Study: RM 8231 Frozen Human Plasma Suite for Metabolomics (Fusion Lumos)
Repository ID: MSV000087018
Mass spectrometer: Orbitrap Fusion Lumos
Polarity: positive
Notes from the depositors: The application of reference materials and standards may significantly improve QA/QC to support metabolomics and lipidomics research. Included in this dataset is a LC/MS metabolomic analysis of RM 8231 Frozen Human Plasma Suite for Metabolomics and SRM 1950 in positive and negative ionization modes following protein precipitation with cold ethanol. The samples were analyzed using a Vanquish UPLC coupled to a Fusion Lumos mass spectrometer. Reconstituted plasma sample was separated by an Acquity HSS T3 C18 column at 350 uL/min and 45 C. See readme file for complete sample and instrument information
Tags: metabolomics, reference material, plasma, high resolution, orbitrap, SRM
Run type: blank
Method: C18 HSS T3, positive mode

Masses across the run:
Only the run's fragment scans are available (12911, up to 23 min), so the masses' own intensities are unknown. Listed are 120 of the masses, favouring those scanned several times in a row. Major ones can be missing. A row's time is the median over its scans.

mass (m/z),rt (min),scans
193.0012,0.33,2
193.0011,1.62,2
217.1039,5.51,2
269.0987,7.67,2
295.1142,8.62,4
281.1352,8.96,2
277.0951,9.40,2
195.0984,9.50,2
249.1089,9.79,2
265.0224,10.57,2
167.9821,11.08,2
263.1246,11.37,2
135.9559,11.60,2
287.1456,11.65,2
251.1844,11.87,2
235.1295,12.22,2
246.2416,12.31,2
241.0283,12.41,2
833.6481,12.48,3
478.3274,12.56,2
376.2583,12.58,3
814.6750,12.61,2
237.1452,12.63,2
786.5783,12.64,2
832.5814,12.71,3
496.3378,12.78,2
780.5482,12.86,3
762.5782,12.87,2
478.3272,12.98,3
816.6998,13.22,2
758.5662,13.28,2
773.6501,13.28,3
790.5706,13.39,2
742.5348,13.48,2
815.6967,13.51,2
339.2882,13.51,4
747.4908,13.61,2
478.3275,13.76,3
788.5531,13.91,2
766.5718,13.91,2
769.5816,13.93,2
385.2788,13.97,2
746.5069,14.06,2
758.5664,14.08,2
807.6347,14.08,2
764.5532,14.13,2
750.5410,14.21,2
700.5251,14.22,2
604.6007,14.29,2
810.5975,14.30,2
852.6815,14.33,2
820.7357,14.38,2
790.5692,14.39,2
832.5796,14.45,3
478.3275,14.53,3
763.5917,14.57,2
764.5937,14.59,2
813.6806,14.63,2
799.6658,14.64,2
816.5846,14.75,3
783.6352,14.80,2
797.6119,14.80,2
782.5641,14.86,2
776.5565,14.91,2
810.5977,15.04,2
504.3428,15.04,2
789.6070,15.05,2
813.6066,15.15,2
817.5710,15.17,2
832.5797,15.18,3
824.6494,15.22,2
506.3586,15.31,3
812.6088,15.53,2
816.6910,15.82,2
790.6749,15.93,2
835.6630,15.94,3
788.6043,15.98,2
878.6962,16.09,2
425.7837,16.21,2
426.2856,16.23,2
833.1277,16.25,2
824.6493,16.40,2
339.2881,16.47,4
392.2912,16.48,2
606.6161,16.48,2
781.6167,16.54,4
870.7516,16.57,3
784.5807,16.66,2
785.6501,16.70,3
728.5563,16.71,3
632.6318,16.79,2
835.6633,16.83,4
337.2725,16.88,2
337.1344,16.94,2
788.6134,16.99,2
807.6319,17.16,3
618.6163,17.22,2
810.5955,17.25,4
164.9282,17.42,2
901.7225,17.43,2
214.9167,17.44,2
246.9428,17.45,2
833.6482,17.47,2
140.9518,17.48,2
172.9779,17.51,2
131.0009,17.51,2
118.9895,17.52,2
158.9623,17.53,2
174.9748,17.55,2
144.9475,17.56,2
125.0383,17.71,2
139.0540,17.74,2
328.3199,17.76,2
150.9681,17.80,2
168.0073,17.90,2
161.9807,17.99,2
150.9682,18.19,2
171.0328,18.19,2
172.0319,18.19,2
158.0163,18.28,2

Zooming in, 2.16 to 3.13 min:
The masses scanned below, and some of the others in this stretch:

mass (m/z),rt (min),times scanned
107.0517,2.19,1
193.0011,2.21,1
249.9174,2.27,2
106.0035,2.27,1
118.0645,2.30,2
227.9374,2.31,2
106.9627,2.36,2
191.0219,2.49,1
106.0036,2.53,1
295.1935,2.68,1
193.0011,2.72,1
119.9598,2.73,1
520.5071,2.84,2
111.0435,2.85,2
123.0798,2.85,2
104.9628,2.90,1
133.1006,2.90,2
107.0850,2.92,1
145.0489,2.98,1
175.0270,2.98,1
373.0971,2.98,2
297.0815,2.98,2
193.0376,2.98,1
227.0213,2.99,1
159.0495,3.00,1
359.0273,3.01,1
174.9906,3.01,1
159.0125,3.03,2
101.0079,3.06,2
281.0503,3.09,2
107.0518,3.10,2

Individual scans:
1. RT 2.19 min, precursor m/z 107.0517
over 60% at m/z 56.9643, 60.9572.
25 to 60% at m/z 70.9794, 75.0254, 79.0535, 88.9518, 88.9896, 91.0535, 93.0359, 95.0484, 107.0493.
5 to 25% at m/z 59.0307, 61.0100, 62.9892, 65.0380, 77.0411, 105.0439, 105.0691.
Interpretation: Ion formula probably C4H11OS+. The call may need more than this one scan. Some main peaks are unassigned, so the spectrum may be mixed.

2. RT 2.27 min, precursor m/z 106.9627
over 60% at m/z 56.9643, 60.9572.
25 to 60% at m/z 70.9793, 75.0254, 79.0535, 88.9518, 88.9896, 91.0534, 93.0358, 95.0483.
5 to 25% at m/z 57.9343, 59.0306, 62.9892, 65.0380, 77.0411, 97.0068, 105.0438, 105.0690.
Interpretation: Precursor loses H2O to 88.9518, CH2O2 to 60.9572.

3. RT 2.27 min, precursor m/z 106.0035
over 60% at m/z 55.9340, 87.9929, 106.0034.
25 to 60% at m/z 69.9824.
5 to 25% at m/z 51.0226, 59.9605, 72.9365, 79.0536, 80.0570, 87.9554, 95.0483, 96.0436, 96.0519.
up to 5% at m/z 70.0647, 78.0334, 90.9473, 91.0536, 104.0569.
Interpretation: Precursor loses H2O to 87.9929, 2 H2O to 69.9824, C2H6O to 59.9605. Fragments with one fitting formula: 51.0226 C4H3+.

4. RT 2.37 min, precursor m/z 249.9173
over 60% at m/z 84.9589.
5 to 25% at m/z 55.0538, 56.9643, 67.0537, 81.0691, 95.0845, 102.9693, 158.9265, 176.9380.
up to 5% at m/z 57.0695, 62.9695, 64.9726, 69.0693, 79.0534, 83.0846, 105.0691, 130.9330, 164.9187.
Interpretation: Unknown.

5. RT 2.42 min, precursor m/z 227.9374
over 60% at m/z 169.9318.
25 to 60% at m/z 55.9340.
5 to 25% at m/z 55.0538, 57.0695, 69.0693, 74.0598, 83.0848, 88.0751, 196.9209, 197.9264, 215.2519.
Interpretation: Likely inorganic or metal-containing ion.

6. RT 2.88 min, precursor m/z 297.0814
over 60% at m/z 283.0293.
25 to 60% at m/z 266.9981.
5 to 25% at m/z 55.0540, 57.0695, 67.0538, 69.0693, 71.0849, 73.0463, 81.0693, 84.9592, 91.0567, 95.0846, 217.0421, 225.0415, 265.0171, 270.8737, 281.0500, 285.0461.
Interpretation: Fragments with one fitting formula: 95.0846 C7H11+, 81.0693 C6H9+, 71.0849 C5H11+, 69.0693 C5H9+, 67.0538 C5H7+, 57.0695 C4H9+, 55.0540 C4H7+.

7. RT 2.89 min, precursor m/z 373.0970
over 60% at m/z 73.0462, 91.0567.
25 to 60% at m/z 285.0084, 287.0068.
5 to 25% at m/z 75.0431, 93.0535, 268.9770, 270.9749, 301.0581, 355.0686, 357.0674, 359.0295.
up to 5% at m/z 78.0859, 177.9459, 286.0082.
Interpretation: Likely siloxane background ion.

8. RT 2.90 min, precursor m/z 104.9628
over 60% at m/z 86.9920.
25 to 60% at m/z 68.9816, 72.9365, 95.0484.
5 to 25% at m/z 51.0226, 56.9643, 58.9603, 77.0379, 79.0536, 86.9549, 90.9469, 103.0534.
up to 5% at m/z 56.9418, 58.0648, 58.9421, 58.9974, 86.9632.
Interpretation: Precursor loses CH4O to 72.9365.

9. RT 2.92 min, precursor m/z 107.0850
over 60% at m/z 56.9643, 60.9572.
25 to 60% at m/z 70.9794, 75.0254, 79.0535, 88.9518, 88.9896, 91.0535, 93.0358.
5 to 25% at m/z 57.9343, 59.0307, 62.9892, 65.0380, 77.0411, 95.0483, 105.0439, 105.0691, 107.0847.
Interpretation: Ion formula probably C8H11+. This ion alone may not settle the call. Some main peaks are unassigned, so the spectrum may be mixed.

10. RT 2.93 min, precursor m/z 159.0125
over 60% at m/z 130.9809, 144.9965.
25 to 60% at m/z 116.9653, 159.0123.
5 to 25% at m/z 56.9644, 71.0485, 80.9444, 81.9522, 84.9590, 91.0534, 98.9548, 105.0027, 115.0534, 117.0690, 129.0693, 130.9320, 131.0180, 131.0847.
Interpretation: Precursor loses C2H4 to 130.9809, C3H6 to 116.9653.

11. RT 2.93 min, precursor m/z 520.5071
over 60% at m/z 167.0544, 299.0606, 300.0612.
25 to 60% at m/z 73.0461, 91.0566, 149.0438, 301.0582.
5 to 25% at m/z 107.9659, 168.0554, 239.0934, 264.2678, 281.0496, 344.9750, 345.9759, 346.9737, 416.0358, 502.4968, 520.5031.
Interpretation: Fragments with one fitting formula: 149.0438 C5H9O5+.

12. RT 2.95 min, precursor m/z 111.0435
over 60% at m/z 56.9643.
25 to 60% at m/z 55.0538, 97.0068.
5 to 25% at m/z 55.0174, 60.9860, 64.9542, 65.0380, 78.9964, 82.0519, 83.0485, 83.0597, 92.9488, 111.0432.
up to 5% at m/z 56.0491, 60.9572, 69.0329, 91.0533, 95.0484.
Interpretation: Ion C6H7O2+, likely [M+H]+ of C6H6O2; structure open. Some main peaks are unassigned, so the spectrum may be mixed.

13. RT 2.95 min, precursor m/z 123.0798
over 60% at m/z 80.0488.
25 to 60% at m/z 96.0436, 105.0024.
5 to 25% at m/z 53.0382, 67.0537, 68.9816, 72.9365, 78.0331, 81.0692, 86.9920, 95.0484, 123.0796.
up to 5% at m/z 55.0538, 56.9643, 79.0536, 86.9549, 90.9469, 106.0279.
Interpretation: Ion formula probably C8H11O+. This ion alone may not settle the call. Some main peaks are unassigned, so the spectrum may be mixed.

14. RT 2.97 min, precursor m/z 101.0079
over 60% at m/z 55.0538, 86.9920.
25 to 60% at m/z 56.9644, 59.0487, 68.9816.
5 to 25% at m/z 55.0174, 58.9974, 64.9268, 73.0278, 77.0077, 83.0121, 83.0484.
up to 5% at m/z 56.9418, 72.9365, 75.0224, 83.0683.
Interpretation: Precursor loses CH4O to 68.9816.

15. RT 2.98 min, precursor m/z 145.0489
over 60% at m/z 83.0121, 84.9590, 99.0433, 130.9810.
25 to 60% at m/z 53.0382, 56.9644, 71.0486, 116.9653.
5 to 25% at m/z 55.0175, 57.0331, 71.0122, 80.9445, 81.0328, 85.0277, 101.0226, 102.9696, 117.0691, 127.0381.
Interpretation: Composition C6H9O4+; not identified further.

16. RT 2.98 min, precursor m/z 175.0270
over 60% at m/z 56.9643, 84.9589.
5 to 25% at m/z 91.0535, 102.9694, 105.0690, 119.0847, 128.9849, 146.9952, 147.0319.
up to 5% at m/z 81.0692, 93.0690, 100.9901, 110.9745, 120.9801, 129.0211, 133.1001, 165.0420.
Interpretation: Reads as calcium adduct ion (CaC5H11O4+).

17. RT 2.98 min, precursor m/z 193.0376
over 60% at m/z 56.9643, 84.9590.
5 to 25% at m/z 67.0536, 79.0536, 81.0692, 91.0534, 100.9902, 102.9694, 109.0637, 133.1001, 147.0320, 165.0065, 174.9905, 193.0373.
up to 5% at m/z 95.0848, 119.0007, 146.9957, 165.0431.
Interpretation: Reads as calcium adduct ion (CaC5H13O5+).

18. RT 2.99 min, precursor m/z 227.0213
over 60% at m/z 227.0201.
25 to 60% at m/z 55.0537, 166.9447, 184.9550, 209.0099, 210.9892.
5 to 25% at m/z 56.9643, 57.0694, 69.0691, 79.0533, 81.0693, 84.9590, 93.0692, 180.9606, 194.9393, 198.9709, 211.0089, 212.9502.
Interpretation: Precursor loses H2O to 209.0099. Fragments with one fitting formula: 79.0533 C6H7+, 69.0691 C5H9+, 57.0694 C4H9+, 55.0537 C4H7+.

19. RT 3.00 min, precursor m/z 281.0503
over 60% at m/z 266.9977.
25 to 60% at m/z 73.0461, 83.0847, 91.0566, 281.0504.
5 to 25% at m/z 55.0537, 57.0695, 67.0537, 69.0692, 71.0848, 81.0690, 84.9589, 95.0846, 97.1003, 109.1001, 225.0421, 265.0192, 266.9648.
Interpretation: Likely siloxane background ion.

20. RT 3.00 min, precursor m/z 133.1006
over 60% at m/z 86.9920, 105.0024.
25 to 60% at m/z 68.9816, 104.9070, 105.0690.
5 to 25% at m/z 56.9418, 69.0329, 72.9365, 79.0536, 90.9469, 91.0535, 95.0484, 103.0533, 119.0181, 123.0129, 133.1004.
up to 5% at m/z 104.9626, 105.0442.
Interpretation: Ion formula probably C10H13+. A better scan would help confirm this. Some main peaks are unassigned, so the spectrum may be mixed.

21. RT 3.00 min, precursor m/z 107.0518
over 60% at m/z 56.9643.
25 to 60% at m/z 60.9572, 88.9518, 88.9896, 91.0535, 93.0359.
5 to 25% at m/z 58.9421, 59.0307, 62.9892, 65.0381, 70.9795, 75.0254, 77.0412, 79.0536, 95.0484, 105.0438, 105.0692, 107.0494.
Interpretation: Ion formula probably C4H11OS+. Possibly formed in the source. Some main peaks are unassigned, so the spectrum may be mixed.

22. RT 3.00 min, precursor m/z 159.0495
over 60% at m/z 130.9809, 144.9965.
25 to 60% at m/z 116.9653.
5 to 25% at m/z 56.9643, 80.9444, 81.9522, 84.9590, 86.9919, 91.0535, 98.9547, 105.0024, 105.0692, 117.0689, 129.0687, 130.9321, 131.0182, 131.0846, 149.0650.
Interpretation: No annotation.

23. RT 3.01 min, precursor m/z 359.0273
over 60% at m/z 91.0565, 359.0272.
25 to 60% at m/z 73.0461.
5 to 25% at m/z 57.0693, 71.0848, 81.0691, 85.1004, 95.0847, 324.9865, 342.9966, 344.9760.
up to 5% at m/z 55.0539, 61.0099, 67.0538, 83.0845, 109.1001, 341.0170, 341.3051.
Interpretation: Fragments with one fitting formula: 95.0847 C7H11+, 85.1004 C6H13+, 81.0691 C6H9+, 71.0848 C5H11+, 57.0693 C4H9+.

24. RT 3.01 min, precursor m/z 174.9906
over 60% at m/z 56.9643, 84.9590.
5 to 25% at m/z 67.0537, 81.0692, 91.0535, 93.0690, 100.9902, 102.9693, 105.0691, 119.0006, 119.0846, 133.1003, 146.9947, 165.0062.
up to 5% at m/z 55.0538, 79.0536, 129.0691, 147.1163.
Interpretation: Reads as calcium adduct ion (CaC4H7O5+). A better scan would help confirm this.

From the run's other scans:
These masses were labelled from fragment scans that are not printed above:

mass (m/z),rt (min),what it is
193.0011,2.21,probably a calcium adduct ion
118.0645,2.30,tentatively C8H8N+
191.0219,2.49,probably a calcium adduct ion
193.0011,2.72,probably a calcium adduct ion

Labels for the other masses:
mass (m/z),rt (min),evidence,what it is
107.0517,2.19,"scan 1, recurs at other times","tentatively C4H11OS+ (the spectrum may be mixed) (perhaps background, or a peak's tail)"
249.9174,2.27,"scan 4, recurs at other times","unassigned (perhaps background, or a peak's tail)"
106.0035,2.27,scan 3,unassigned
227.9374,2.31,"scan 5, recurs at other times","probably an inorganic or metal-containing ion (perhaps background, or a peak's tail)"
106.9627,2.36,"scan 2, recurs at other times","unassigned (perhaps background, or a peak's tail)"
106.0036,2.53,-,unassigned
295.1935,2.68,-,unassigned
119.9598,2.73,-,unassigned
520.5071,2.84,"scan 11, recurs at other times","unassigned (perhaps background, or a peak's tail)"
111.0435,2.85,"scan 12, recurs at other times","probably C6H6O2 [M+H]+ (the spectrum may be mixed) (perhaps background, or a peak's tail)"
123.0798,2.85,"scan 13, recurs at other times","tentatively C8H11O+ (the spectrum may be mixed) (perhaps background, or a peak's tail)"
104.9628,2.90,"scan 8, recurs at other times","unassigned (perhaps background, or a peak's tail)"
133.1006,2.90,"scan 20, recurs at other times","tentatively C10H13+ (the spectrum may be mixed) (perhaps background, or a peak's tail)"
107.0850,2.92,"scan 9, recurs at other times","tentatively C8H11+ (the spectrum may be mixed) (perhaps background, or a peak's tail)"
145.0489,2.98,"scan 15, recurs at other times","probably C6H9O4+ (perhaps background, or a peak's tail)"
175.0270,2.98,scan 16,probably a calcium adduct ion
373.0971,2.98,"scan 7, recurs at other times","probably a siloxane background ion (perhaps background, or a peak's tail)"
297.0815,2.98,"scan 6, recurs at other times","unassigned (perhaps background, or a peak's tail)"
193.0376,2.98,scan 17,probably a calcium adduct ion
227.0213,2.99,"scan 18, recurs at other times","unassigned (perhaps background, or a peak's tail)"
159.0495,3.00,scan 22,unassigned
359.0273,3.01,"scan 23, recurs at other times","unassigned (perhaps background, or a peak's tail)"
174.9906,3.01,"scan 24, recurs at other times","probably a calcium adduct ion (perhaps background, or a peak's tail)"
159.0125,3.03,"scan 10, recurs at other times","unassigned (perhaps background, or a peak's tail)"
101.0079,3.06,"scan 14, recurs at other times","unassigned (perhaps background, or a peak's tail)"
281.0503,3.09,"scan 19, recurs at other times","probably a siloxane background ion (perhaps background, or a peak's tail)"
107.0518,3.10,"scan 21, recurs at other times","tentatively C4H11OS+ (the spectrum may be mixed) (perhaps background, or a peak's tail)"